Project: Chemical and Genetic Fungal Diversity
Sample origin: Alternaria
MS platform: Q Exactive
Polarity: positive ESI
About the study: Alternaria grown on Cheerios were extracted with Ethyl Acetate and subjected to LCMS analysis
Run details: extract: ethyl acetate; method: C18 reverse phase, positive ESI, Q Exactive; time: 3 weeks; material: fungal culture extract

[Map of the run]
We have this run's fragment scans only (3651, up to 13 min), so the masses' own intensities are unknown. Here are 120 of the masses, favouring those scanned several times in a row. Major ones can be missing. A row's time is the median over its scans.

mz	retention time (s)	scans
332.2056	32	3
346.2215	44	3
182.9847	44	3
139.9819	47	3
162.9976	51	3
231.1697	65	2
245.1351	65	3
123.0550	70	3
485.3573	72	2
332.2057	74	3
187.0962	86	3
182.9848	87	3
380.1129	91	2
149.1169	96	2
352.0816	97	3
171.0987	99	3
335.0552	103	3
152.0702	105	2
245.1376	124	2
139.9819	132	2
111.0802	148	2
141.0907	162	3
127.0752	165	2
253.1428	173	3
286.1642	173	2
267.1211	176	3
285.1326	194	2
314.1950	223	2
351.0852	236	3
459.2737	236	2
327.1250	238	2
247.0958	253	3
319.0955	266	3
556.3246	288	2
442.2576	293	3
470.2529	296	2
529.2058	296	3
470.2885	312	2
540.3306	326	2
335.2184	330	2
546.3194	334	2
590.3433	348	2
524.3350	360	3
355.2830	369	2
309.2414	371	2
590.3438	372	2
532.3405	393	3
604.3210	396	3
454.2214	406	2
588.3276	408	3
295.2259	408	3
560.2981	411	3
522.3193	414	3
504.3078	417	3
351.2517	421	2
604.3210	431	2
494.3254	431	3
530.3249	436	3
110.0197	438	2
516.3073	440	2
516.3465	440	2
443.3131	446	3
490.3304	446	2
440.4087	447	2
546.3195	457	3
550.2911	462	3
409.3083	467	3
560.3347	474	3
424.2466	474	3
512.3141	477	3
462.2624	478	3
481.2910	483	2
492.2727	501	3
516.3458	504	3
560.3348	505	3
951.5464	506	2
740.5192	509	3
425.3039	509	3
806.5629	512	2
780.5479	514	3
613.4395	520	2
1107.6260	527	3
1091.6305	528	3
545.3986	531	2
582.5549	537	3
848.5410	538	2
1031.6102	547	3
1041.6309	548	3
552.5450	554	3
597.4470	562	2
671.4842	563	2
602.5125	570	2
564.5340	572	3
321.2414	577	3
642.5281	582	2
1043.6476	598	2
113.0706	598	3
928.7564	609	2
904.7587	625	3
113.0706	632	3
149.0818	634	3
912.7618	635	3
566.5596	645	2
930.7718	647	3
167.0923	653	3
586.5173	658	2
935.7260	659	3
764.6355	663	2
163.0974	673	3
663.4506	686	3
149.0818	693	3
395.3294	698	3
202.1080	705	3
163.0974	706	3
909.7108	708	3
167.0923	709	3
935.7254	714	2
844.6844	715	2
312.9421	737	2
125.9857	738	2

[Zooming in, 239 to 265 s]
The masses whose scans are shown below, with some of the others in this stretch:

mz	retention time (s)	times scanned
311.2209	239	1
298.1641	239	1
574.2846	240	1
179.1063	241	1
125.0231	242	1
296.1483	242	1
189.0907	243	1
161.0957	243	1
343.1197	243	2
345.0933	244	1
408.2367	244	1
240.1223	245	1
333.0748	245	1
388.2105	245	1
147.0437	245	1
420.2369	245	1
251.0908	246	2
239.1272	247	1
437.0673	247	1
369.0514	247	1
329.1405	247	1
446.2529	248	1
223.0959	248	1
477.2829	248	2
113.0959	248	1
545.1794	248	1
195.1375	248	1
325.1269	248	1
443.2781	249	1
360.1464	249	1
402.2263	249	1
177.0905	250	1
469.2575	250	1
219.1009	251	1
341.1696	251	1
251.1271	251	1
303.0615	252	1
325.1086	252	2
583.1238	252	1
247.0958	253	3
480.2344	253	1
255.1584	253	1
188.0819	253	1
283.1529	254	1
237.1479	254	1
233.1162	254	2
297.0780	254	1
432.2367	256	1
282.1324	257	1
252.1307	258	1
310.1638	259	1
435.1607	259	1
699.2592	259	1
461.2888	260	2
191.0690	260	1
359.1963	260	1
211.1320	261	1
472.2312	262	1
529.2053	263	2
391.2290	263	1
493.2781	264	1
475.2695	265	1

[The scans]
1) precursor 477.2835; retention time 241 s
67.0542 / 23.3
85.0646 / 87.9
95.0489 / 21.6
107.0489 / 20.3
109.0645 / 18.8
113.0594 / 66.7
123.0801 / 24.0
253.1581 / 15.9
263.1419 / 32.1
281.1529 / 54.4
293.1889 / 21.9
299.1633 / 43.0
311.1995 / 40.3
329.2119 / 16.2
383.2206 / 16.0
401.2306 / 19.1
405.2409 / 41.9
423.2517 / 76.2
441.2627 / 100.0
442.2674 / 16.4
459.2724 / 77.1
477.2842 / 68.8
The ion is C27H41O7+. Confidence 0.95.
Peak assignments: 477.2842: precursor; 459.2724: C27H39O6+ loss of H2O; 441.2627: C27H37O5+ loss of 2 H2O; 423.2517: C27H35O4+ loss of 3 H2O; 405.2409: C27H33O3+; 401.2306: C24H33O5+ loss of C3H8O2; 383.2206: C24H31O4+; 311.1995: C21H27O2+ loss of C6H14O5; 299.1633: C19H23O3+ loss of C8H18O4; 253.1581: C18H21O+; 123.0801: C8H11O+; 113.0594: C6H9O2+; 109.0645: C7H9O+; 107.0489: C7H7O+; 95.0489: C6H7O+; 85.0646: C5H9O+; 67.0542: C5H7+

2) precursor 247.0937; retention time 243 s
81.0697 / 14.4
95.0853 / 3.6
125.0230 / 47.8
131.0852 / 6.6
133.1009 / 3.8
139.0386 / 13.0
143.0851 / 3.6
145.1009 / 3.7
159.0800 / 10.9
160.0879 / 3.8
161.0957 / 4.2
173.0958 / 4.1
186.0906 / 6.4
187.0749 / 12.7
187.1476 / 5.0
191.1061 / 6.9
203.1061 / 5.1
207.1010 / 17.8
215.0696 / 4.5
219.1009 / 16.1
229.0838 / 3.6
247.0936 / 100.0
The ion is C12H16NaO4+. Another ion of the same compound would help confirm this. Confidence 0.97.
Peak assignments: 247.0936: precursor; 229.0838: C12H14NaO3+ loss of H2O; 207.1010: C12H15O3+ loss of HNaO; 187.0749: C12H11O2+; 173.0958: C12H13O+; 161.0957: C11H13O+ loss of CH3NaO3; 159.0800: C11H11O+; 145.1009: C11H13+ loss of CH3NaO4; 143.0851: C11H11+; 139.0386: C7H7O3+ loss of C5H9NaO; 131.0852: C10H11+ loss of C2H5NaO4; 125.0230: C6H5O3+ loss of C6H11NaO; 95.0853: C7H11+ loss of C5H5NaO4; 81.0697: C6H9+ loss of C6H7NaO4

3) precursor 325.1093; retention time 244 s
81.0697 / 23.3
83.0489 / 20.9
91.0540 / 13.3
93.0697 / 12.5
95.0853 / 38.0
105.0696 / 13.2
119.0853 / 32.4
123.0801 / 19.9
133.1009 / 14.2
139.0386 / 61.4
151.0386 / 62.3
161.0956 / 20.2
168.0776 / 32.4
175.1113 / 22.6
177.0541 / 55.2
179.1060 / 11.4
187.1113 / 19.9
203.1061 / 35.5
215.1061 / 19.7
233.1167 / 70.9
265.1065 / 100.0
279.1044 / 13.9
Tentative composition C16H21O5S+. Confidence 0.81.
Peak assignments: 279.1044: C15H19O3S+ loss of CH2O2; 265.1065: C14H17O5+ loss of C2H4S; 233.1167: C14H17O3+ loss of C2H4O2S; 215.1061: C14H15O2+ loss of C2H6O3S; 203.1061: C13H15O2+ loss of C3H6O3S; 187.1113: C13H15O+ loss of C3H6O4S; 179.1060: C11H15O2+ loss of C5H6O3S; 177.0541: C10H9O3+ loss of C6H12O2S; 175.1113: C12H15O+ loss of C4H6O4S; 168.0776: C9H12O3+•; 161.0956: C11H13O+ loss of C5H8O4S; 151.0386: C8H7O3+ loss of C8H14O2S; 139.0386: C7H7O3+ loss of C9H14O2S; 123.0801: C8H11O+; 119.0853: C9H11+; 105.0696: C8H9+; 95.0853: C7H11+; 93.0697: C7H9+; 91.0540: C7H7+; 83.0489: C5H7O+; 81.0697: C6H9+

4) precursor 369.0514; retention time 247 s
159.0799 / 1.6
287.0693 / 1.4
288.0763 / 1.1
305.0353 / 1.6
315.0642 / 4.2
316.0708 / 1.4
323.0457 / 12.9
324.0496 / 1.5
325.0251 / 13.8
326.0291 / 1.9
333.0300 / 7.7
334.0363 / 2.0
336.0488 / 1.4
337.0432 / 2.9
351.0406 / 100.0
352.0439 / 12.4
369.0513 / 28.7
Likely formula C20H13ClO5 ([M+H]+, ion C20H14ClO5+). Confidence 0.75.
Chance of each structure for C20H13ClO5 [M+H]+: 0.22 Altertromin B, O=C1C=Cc2c3c4c(c(O)ccc4c4ccc(O)c1c24)C(O)C(Cl)C3O; 0.78 none of these
Peak assignments: 369.0513: precursor; 351.0406: C20H12ClO4+ loss of H2O; 333.0300: C20H10ClO3+ loss of 2 H2O; 325.0251: C18H10ClO4+ loss of C2H4O; 323.0457: C19H12ClO3+ loss of CH2O2; 315.0642: C20H11O4+

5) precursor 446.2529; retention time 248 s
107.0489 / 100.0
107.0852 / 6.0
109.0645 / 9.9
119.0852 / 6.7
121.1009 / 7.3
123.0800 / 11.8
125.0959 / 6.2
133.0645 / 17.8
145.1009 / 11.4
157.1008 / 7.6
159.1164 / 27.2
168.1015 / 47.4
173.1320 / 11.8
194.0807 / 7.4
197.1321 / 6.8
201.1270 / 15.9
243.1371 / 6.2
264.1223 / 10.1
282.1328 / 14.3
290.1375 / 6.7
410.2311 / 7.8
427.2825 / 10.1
Likely formula C25H35NO6 ([M+H]+, ion C25H36NO6+). Confidence 0.78.
Peak assignments: 410.2311: C25H32NO4+ loss of 2 H2O; 290.1375: C16H20NO4+ loss of C9H16O2; 282.1328: C14H20NO5+ loss of C11H16O; 264.1223: C14H18NO4+ loss of C11H18O2; 243.1371: C16H19O2+; 201.1270: C14H17O+; 197.1321: C15H17+; 194.0807: C10H12NO3+; 173.1320: C13H17+; 168.1015: C9H14NO2+; 159.1164: C12H15+; 157.1008: C12H13+; 145.1009: C11H13+; 133.0645: C9H9O+; 125.0959: C8H13O+; 123.0800: C8H11O+; 119.0852: C9H11+; 109.0645: C7H9O+; 107.0852: C8H11+; 107.0489: C7H7O+

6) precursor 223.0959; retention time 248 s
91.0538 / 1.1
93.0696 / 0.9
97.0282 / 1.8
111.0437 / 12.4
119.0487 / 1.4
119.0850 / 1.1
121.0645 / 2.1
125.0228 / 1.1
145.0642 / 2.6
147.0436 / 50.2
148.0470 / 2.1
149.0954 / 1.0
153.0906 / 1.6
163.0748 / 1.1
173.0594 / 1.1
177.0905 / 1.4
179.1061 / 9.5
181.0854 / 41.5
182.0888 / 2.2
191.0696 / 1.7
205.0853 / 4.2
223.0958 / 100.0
The ion is C12H15O4+. Confidence 1.00.
Peak assignments: 223.0958: precursor; 205.0853: C12H13O3+ loss of H2O; 181.0854: C10H13O3+ loss of C2H2O; 179.1061: C11H15O2+ loss of CO2; 147.0436: C9H7O2+ loss of C3H8O2; 145.0642: C10H9O+ loss of C2H6O3; 121.0645: C8H9O+ loss of C4H6O3; 111.0437: C6H7O2+ loss of C6H8O2

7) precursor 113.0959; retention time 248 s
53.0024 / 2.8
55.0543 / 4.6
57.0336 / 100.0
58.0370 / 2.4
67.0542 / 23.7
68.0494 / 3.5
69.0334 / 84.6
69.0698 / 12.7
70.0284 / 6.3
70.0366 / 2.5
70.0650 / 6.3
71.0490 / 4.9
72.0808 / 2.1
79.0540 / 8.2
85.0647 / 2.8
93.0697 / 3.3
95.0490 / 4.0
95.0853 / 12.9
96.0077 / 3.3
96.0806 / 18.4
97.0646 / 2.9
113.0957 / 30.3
Likely formula C7H12O ([M+H]+, ion C7H13O+). Confidence 0.83.
Peak assignments: 113.0957: precursor; 95.0853: C7H11+ loss of H2O; 79.0540: C6H7+; 71.0490: C4H7O+ loss of C3H6; 69.0698: C5H9+ loss of C2H4O; 69.0334: C4H5O+ loss of C3H8; 67.0542: C5H7+ loss of C2H6O; 57.0336: C3H5O+ loss of C4H8; 55.0543: C4H7+ loss of C3H6O

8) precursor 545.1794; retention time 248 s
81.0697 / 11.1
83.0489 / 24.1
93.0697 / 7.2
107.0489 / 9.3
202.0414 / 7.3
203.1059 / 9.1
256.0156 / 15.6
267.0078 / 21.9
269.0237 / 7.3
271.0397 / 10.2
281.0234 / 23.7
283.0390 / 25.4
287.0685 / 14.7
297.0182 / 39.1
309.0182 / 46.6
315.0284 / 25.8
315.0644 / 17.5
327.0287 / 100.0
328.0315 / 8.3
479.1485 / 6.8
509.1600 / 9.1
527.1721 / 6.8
Small ions: 107.0489 C7H7O+, 93.0697 C7H9+, 83.0489 C5H7O+, 81.0697 C6H9+. No formula scored well. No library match.

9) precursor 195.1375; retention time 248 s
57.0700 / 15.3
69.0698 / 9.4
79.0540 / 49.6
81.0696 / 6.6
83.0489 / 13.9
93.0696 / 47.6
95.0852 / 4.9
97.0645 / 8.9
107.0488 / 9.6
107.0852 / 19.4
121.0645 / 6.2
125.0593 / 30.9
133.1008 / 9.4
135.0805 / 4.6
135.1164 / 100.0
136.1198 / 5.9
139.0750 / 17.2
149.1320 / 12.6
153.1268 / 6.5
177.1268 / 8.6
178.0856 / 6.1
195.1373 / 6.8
The ion is C12H19O2+. Confidence 1.00.
Peak assignments: 195.1373: precursor; 177.1268: C12H17O+ loss of H2O; 153.1268: C10H17O+ loss of C2H2O; 149.1320: C11H17+ loss of CH2O2; 139.0750: C8H11O2+ loss of C4H8; 135.1164: C10H15+ loss of C2H4O2; 135.0805: C9H11O+ loss of C3H8O; 125.0593: C7H9O2+ loss of C5H10; 121.0645: C8H9O+ loss of C4H10O; 107.0852: C8H11+ loss of C4H8O2; 107.0488: C7H7O+ loss of C5H12O; 97.0645: C6H9O+ loss of C6H10O; 95.0852: C7H11+ loss of C5H8O2; 93.0696: C7H9+ loss of C5H10O2; 83.0489: C5H7O+ loss of C7H12O; 81.0696: C6H9+ loss of C6H10O2; 79.0540: C6H7+ loss of C6H12O2; 69.0698: C5H9+ loss of C7H10O2; 57.0700: C4H9+ loss of C8H10O2

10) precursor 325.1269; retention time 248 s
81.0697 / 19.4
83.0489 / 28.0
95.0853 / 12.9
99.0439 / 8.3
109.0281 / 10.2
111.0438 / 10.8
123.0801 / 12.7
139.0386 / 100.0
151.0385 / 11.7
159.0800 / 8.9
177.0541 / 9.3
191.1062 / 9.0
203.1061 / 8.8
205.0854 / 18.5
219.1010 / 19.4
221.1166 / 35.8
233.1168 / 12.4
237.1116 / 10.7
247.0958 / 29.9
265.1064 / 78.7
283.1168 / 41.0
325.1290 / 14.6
Likely formula C16H20O7 ([M+H]+, ion C16H21O7+). Confidence 0.85.
Peak assignments: 325.1290: precursor; 283.1168: C14H19O6+ loss of C2H2O; 265.1064: C14H17O5+ loss of C2H4O2; 247.0958: C14H15O4+ loss of C2H6O3; 237.1116: C13H17O4+ loss of C3H4O3; 233.1168: C14H17O3+ loss of C2H4O4; 221.1166: C13H17O3+ loss of C3H4O4; 219.1010: C13H15O3+ loss of C3H6O4; 205.0854: C12H13O3+ loss of C4H8O4; 203.1061: C13H15O2+ loss of C3H6O5; 191.1062: C12H15O2+ loss of C4H6O5; 177.0541: C10H9O3+ loss of C6H12O4; 159.0800: C11H11O+ loss of C5H10O6; 151.0385: C8H7O3+ loss of C8H14O4; 139.0386: C7H7O3+ loss of C9H14O4; 123.0801: C8H11O+; 111.0438: C6H7O2+; 109.0281: C6H5O2+; 99.0439: C5H7O2+; 95.0853: C7H11+; 83.0489: C5H7O+; 81.0697: C6H9+

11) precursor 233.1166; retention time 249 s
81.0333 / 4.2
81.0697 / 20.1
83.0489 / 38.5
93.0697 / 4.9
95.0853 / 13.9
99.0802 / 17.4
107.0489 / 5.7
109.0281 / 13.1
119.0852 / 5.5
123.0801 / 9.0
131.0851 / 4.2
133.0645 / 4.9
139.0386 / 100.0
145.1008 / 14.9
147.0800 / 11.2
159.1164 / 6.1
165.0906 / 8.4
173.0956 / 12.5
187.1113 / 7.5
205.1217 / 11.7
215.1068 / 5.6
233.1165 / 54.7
The ion is C14H17O3+. Confidence 1.00.
Peak assignments: 233.1165: precursor; 215.1068: C14H15O2+ loss of H2O; 205.1217: C13H17O2+ loss of CO; 187.1113: C13H15O+ loss of CH2O2; 173.0956: C12H13O+ loss of C2H4O2; 165.0906: C10H13O2+ loss of C4H4O; 159.1164: C12H15+ loss of C2H2O3; 147.0800: C10H11O+ loss of C4H6O2; 145.1008: C11H13+ loss of C3H4O3; 139.0386: C7H7O3+ loss of C7H10; 133.0645: C9H9O+ loss of C5H8O2; 131.0851: C10H11+ loss of C4H6O3; 123.0801: C8H11O+ loss of C6H6O2; 119.0852: C9H11+ loss of C5H6O3; 109.0281: C6H5O2+ loss of C8H12O; 107.0489: C7H7O+ loss of C7H10O2; 99.0802: C6H11O+ loss of C8H6O2; 95.0853: C7H11+ loss of C7H6O3; 93.0697: C7H9+ loss of C7H8O3; 83.0489: C5H7O+ loss of C9H10O2; 81.0697: C6H9+ loss of C8H8O3; 81.0333: C5H5O+ loss of C9H12O2

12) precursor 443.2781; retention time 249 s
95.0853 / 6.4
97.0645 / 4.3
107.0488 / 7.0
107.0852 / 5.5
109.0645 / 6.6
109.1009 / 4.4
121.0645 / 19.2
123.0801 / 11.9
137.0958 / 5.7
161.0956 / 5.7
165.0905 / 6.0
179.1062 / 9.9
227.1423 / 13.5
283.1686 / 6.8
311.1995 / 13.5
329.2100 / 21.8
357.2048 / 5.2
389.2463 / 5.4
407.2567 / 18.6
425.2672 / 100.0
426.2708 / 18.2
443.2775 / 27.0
The ion is C27H39O5+. Confidence 1.00.
Peak assignments: 443.2775: precursor; 425.2672: C27H37O4+ loss of H2O; 407.2567: C27H35O3+ loss of 2 H2O; 389.2463: C27H33O2+ loss of 3 H2O; 357.2048: C22H29O4+ loss of C5H10O; 329.2100: C21H29O3+ loss of C6H10O2; 311.1995: C21H27O2+ loss of C6H12O3; 283.1686: C19H23O2+ loss of C8H16O3; 227.1423: C16H19O+; 179.1062: C11H15O2+; 165.0905: C10H13O2+; 161.0956: C11H13O+; 137.0958: C9H13O+; 123.0801: C8H11O+; 121.0645: C8H9O+; 109.1009: C8H13+; 109.0645: C7H9O+; 107.0852: C8H11+; 107.0488: C7H7O+; 97.0645: C6H9O+; 95.0853: C7H11+

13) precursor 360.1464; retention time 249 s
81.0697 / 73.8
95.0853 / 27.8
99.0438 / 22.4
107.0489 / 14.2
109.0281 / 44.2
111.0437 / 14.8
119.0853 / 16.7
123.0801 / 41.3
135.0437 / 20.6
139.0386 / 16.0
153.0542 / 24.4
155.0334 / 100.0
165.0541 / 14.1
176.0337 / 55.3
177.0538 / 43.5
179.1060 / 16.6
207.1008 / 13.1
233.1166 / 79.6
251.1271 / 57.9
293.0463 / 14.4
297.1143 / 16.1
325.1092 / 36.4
Tentative composition C16H26NO6S+. Confidence 0.83.
Peak assignments: 325.1092: C16H21O5S+ loss of H2O + NH3; 297.1143: C15H21O4S+ loss of CH5NO2; 251.1271: C14H19O4+ loss of C2H7NO2S; 233.1166: C14H17O3+; 207.1008: C12H15O3+ loss of C4H11NO3S; 179.1060: C11H15O2+ loss of C5H11NO4S; 177.0538: C10H9O3+; 176.0337: C9H6NO3+; 165.0541: C9H9O3+ loss of C7H17NO3S; 155.0334: C7H7O4+; 153.0542: C8H9O3+; 139.0386: C7H7O3+; 135.0437: C8H7O2+; 123.0801: C8H11O+; 119.0853: C9H11+; 111.0437: C6H7O2+; 109.0281: C6H5O2+; 107.0489: C7H7O+; 99.0438: C5H7O2+; 95.0853: C7H11+; 81.0697: C6H9+

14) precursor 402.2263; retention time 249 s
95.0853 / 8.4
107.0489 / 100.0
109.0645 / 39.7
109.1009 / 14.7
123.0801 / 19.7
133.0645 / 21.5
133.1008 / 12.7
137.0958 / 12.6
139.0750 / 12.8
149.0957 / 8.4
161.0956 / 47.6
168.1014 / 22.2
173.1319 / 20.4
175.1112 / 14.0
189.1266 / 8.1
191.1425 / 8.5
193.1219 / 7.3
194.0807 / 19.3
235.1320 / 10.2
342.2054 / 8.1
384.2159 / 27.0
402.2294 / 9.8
The ion is C23H32NO5+. Confidence 1.00.
Peak assignments: 402.2294: precursor; 384.2159: C23H30NO4+ loss of H2O; 342.2054: C21H28NO3+ loss of C2H4O2; 235.1320: C14H19O3+ loss of C9H13NO2; 194.0807: C10H12NO3+; 193.1219: C12H17O2+; 191.1425: C13H19O+; 189.1266: C13H17O+; 175.1112: C12H15O+; 173.1319: C13H17+; 168.1014: C9H14NO2+; 161.0956: C11H13O+; 149.0957: C10H13O+; 139.0750: C8H11O2+; 137.0958: C9H13O+; 133.0645: C9H9O+; 123.0801: C8H11O+; 109.1009: C8H13+; 109.0645: C7H9O+; 107.0489: C7H7O+; 95.0853: C7H11+

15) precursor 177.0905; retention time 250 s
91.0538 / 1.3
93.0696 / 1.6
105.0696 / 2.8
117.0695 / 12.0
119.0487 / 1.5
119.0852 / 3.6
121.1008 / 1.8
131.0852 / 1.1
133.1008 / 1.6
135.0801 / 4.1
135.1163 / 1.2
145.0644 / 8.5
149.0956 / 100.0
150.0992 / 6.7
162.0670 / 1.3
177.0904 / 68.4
The ion is C11H13O2+. Confidence 1.00.
Peak assignments: 177.0904: precursor; 149.0956: C10H13O+ loss of CO; 145.0644: C10H9O+ loss of CH4O; 135.0801: C9H11O+ loss of C2H2O; 117.0695: C9H9+ loss of C2H4O2

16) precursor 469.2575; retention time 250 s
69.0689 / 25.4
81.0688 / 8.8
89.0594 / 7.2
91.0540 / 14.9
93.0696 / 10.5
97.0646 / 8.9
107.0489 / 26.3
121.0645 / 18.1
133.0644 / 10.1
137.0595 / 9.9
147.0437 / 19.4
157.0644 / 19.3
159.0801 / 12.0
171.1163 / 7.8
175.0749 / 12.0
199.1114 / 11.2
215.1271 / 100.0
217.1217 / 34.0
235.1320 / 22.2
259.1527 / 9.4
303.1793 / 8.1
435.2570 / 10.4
Tentative composition C28H37O6+. Confidence 0.57.
Peak assignments: 303.1793: C15H27O6+ loss of C13H10; 259.1527: C13H23O5+; 235.1320: C14H19O3+; 217.1217: C14H17O2+; 215.1271: C11H19O4+; 199.1114: C14H15O+; 175.0749: C11H11O2+; 171.1163: C13H15+; 159.0801: C11H11O+; 157.0644: C11H9O+; 147.0437: C9H7O2+; 137.0595: C8H9O2+; 133.0644: C9H9O+; 121.0645: C8H9O+; 107.0489: C7H7O+; 97.0646: C6H9O+; 93.0696: C7H9+; 91.0540: C7H7+; 81.0688: C6H9+; 69.0689: C5H9+

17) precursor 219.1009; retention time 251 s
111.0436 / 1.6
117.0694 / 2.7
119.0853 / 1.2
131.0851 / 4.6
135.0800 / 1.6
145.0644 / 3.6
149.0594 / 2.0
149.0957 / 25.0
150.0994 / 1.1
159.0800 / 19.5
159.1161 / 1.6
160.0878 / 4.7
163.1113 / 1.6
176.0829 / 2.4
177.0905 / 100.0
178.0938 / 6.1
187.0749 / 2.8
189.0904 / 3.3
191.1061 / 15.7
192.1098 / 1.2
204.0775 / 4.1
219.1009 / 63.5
The ion is C13H15O3+. Confidence 1.00.
Peak assignments: 219.1009: precursor; 191.1061: C12H15O2+ loss of CO; 177.0905: C11H13O2+ loss of C2H2O; 159.0800: C11H11O+ loss of C2H4O2; 149.0957: C10H13O+ loss of C3H2O2; 131.0851: C10H11+ loss of C3H4O3

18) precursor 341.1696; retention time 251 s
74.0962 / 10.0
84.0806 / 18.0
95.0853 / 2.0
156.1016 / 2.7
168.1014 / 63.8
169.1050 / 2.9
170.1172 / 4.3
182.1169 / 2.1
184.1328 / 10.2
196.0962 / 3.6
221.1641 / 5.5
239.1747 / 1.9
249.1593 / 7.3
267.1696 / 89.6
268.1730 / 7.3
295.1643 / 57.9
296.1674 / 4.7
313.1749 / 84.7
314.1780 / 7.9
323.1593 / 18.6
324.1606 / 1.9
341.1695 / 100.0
Likely formula C16H24N2O6 ([M+H]+, ion C16H25N2O6+). Confidence 0.87.
Peak assignments: 341.1695: precursor; 323.1593: C16H23N2O5+ loss of H2O; 313.1749: C15H25N2O5+ loss of CO; 295.1643: C15H23N2O4+ loss of CH2O2; 267.1696: C14H23N2O3+ loss of C2H2O3; 249.1593: C14H21N2O2+ loss of C2H4O4; 221.1641: C13H21N2O+ loss of C3H4O5; 196.0962: C10H14NO3+ loss of C6H11NO3; 184.1328: C10H18NO2+ loss of C6H7NO4; 170.1172: C9H16NO2+ loss of C7H9NO4; 168.1014: C9H14NO2+ loss of C7H11NO4; 84.0806: C5H10N+; 74.0962: C4H12N+

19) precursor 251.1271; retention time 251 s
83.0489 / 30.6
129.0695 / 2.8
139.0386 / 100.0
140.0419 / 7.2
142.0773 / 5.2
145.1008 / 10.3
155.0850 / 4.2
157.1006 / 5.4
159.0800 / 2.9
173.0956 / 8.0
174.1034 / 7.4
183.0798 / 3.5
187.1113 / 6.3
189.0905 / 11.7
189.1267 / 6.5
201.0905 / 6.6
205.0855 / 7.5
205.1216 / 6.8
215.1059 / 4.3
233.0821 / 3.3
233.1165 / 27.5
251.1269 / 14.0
The ion is C14H19O4+. Confidence 1.00. Class: Pyrans.
Peak assignments: 251.1269: precursor; 233.1165: C14H17O3+ loss of H2O; 215.1059: C14H15O2+ loss of 2 H2O; 205.1216: C13H17O2+ loss of CH2O2; 205.0855: C12H13O3+ loss of C2H6O; 201.0905: C13H13O2+; 189.1267: C13H17O+ loss of CH2O3; 189.0905: C12H13O2+ loss of C2H6O2; 187.1113: C13H15O+ loss of CH2O2 + H2O; 173.0956: C12H13O+ loss of C2H6O3; 157.1006: C12H13+ loss of C2H6O4; 155.0850: C12H11+; 145.1008: C11H13+ loss of C3H6O4; 139.0386: C7H7O3+ loss of C7H12O; 83.0489: C5H7O+ loss of C9H12O3

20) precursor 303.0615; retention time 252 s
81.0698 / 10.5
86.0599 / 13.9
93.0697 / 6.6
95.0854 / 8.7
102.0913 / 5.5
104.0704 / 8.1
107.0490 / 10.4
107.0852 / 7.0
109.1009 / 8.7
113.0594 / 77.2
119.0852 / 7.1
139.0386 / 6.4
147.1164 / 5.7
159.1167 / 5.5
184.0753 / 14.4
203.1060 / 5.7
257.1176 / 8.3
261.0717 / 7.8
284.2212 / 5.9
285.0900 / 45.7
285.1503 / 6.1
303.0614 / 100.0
Small ions: 139.0386 C7H7O3+, 119.0852 C9H11+, 113.0594 C6H9O2+, 109.1009 C8H13+, 107.0852 C8H11+, 107.0490 C7H7O+, 102.0913 C5H12NO+, 95.0854 C7H11+, 93.0697 C7H9+, 86.0599 C4H8NO+, 81.0698 C6H9+. No formula scored well. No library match.

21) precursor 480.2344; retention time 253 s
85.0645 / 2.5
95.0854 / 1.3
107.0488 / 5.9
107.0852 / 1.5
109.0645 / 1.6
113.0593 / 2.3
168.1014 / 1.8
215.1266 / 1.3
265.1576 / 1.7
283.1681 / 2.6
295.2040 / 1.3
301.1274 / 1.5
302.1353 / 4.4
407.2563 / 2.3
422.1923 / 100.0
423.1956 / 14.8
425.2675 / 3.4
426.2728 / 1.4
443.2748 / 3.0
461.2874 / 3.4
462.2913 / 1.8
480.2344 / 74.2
Likely formula C26H35NO6 ([M+Na]+, ion C26H35NNaO6+). Confidence 0.87.
Peak assignments: 480.2344: precursor; 422.1923: C23H29NNaO5+ loss of C3H6O; 302.1353: C15H21NNaO4+ loss of C11H14O2; 107.0488: C7H7O+

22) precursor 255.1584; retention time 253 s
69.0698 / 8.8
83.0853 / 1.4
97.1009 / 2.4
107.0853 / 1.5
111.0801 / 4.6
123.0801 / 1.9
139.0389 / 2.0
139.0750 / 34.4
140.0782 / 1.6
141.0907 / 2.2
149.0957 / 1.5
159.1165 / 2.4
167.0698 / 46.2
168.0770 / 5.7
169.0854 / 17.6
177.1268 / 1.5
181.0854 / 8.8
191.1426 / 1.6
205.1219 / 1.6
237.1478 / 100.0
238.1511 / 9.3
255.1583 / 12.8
Likely formula C14H22O4 ([M+H]+, ion C14H23O4+). Confidence 0.98.
Peak assignments: 255.1583: precursor; 237.1478: C14H21O3+ loss of H2O; 181.0854: C10H13O3+ loss of C4H10O; 169.0854: C9H13O3+ loss of C5H10O; 167.0698: C9H11O3+ loss of C5H12O; 139.0750: C8H11O2+ loss of C6H12O2; 111.0801: C7H11O+ loss of C7H12O3; 69.0698: C5H9+ loss of C9H14O4

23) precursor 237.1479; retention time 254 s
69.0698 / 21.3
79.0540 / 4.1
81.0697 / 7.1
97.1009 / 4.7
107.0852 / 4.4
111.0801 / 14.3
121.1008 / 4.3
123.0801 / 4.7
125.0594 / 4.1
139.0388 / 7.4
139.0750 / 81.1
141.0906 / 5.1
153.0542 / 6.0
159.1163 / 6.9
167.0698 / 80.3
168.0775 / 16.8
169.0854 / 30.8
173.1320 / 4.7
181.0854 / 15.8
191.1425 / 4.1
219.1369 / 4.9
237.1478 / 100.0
Elutes with scan 22, and together they fit one molecule, C14H22O4, as [M+H]+ there and [M+H-H2O]+ here. That would make the ion C14H21O3+.
Peak assignments: 237.1478: precursor; 219.1369: C14H19O2+ loss of H2O; 191.1425: C13H19O+ loss of CH2O2; 181.0854: C10H13O3+ loss of C4H8; 173.1320: C13H17+ loss of CH2O2 + H2O; 169.0854: C9H13O3+ loss of C5H8; 168.0775: C9H12O3+•; 167.0698: C9H11O3+ loss of C5H10; 159.1163: C12H15+ loss of C2H6O3; 153.0542: C8H9O3+ loss of C6H12; 141.0906: C8H13O2+ loss of C6H8O; 139.0750: C8H11O2+ loss of C6H10O; 139.0388: C7H7O3+ loss of C7H14; 125.0594: C7H9O2+ loss of C7H12O; 123.0801: C8H11O+ loss of C6H10O2; 111.0801: C7H11O+ loss of C7H10O2; 107.0852: C8H11+ loss of C6H10O3; 97.1009: C7H13+ loss of C7H8O3; 81.0697: C6H9+ loss of C8H12O3; 79.0540: C6H7+ loss of C8H14O3; 69.0698: C5H9+ loss of C9H12O3

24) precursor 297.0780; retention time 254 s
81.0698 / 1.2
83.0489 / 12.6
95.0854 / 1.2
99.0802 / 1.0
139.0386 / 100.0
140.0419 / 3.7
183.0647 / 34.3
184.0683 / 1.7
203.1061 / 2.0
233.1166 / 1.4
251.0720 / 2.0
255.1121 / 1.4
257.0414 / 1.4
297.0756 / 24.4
C14H17O5S+ fits the precursor's mass; [M+H]+ of C14H16O5S. Structure not assigned.
Peak assignments: 297.0756: precursor; 183.0647: C9H11O4+ loss of C5H6OS; 139.0386: C7H7O3+ loss of C7H10O2S; 83.0489: C5H7O+

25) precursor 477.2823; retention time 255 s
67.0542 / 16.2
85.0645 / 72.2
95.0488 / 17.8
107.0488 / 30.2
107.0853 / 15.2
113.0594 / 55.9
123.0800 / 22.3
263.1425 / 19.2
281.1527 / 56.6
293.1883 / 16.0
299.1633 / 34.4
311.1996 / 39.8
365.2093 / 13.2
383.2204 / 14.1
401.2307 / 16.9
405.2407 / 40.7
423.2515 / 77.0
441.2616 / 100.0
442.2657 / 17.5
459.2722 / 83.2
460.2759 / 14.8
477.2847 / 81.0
The ion is C27H41O7+. Confidence 0.95.
Peak assignments: 477.2847: precursor; 459.2722: C27H39O6+ loss of H2O; 441.2616: C27H37O5+ loss of 2 H2O; 423.2515: C27H35O4+ loss of 3 H2O; 405.2407: C27H33O3+; 401.2307: C24H33O5+ loss of C3H8O2; 383.2204: C24H31O4+; 365.2093: C24H29O3+; 311.1996: C21H27O2+ loss of C6H14O5; 299.1633: C19H23O3+ loss of C8H18O4; 123.0800: C8H11O+; 113.0594: C6H9O2+; 107.0853: C8H11+; 107.0488: C7H7O+; 95.0488: C6H7O+; 85.0645: C5H9O+; 67.0542: C5H7+

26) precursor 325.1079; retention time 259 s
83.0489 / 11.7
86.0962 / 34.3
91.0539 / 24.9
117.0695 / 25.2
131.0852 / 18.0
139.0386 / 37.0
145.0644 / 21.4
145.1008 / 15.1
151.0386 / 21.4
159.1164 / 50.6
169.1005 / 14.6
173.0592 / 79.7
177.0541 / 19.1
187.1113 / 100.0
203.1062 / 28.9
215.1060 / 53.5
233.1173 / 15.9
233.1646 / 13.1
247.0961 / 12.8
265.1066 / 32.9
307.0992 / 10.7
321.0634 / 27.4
Likely calcium adduct ion: CaC12H26O5Cl+. Confidence 0.51.

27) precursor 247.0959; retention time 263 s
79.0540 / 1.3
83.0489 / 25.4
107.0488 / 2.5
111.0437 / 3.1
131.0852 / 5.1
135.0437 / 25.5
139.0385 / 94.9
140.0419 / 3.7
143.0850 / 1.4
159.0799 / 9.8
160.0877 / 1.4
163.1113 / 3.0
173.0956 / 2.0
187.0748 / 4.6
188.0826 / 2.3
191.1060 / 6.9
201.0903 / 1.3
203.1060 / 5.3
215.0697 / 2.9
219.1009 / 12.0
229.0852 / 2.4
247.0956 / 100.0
The ion is C14H15O4+. Confidence 1.00.
Peak assignments: 247.0956: precursor; 219.1009: C13H15O3+ loss of CO; 203.1060: C13H15O2+ loss of CO2; 191.1060: C12H15O2+ loss of C2O2; 187.0748: C12H11O2+ loss of C2H4O2; 159.0799: C11H11O+ loss of C3H4O3; 139.0385: C7H7O3+ loss of C7H8O; 135.0437: C8H7O2+ loss of C6H8O2; 131.0852: C10H11+ loss of C4H4O4; 83.0489: C5H7O+ loss of C9H8O3

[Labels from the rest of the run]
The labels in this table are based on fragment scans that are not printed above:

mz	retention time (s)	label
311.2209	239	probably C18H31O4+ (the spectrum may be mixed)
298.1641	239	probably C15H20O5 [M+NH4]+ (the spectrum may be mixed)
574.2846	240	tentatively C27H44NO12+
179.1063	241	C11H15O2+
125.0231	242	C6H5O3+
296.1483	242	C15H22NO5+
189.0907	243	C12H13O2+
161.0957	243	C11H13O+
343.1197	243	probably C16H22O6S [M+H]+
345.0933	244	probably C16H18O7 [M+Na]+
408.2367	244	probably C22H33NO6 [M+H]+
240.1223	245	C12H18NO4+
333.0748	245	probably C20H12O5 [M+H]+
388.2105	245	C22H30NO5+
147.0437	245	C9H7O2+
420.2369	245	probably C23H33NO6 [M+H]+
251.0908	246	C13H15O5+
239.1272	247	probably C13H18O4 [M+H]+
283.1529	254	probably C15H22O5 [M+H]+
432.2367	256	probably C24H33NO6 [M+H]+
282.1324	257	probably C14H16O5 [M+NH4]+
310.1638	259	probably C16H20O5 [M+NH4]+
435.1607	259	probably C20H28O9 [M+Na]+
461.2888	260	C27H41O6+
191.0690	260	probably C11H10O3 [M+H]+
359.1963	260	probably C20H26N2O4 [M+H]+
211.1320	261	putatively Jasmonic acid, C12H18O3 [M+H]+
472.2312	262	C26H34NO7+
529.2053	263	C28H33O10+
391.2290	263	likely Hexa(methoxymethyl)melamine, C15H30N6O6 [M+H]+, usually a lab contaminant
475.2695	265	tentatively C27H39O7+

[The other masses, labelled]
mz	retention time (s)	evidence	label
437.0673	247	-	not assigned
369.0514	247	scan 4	probably C20H13ClO5 [M+H]+
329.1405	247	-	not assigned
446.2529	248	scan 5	probably C25H35NO6 [M+H]+
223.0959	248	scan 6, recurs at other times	C12H15O4+ (perhaps background, or a peak's tail)
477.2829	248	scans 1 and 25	C27H41O7+
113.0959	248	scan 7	probably C7H12O [M+H]+
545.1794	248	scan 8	not assigned
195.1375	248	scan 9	C12H19O2+
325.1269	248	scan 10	probably C16H20O7 [M+H]+
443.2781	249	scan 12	C27H39O5+
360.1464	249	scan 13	tentatively C16H26NO6S+
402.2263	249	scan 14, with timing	probably [M+H-H2O]+ of the molecule that gives 420.2369 (C23H33NO6)
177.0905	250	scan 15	C11H13O2+
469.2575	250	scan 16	tentatively C28H37O6+
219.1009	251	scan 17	C13H15O3+
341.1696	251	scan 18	probably C16H24N2O6 [M+H]+
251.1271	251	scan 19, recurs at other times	C14H19O4+ (perhaps background, or a peak's tail)
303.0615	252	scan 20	not assigned
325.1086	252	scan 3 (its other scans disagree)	tentatively C16H21O5S+
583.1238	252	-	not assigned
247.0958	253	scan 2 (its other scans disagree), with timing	probably C12H16NaO4+, though it may just be [M+H-H2O]+ of the molecule that gives 282.1324 (C14H16O5)
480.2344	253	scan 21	probably C26H35NO6 [M+Na]+
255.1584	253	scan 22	probably C14H22O4 [M+H]+
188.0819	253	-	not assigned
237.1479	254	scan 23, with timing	probably [M+H-H2O]+ of the molecule that gives 255.1584 (C14H22O4)
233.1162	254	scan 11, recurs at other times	C14H17O3+ (perhaps background, or a peak's tail)
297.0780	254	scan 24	probably C14H16O5S [M+H]+
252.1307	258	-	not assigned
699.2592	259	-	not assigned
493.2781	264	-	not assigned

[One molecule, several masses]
- At 245 s, 2 masses probably come from one molecule, C23H33NO6: 420.2369 [M+H]+ and 402.2263 [M+H-H2O]+.
- At 253 s, 2 masses probably come from one molecule, C14H22O4: 255.1584 [M+H]+ and 237.1479 [M+H-H2O]+.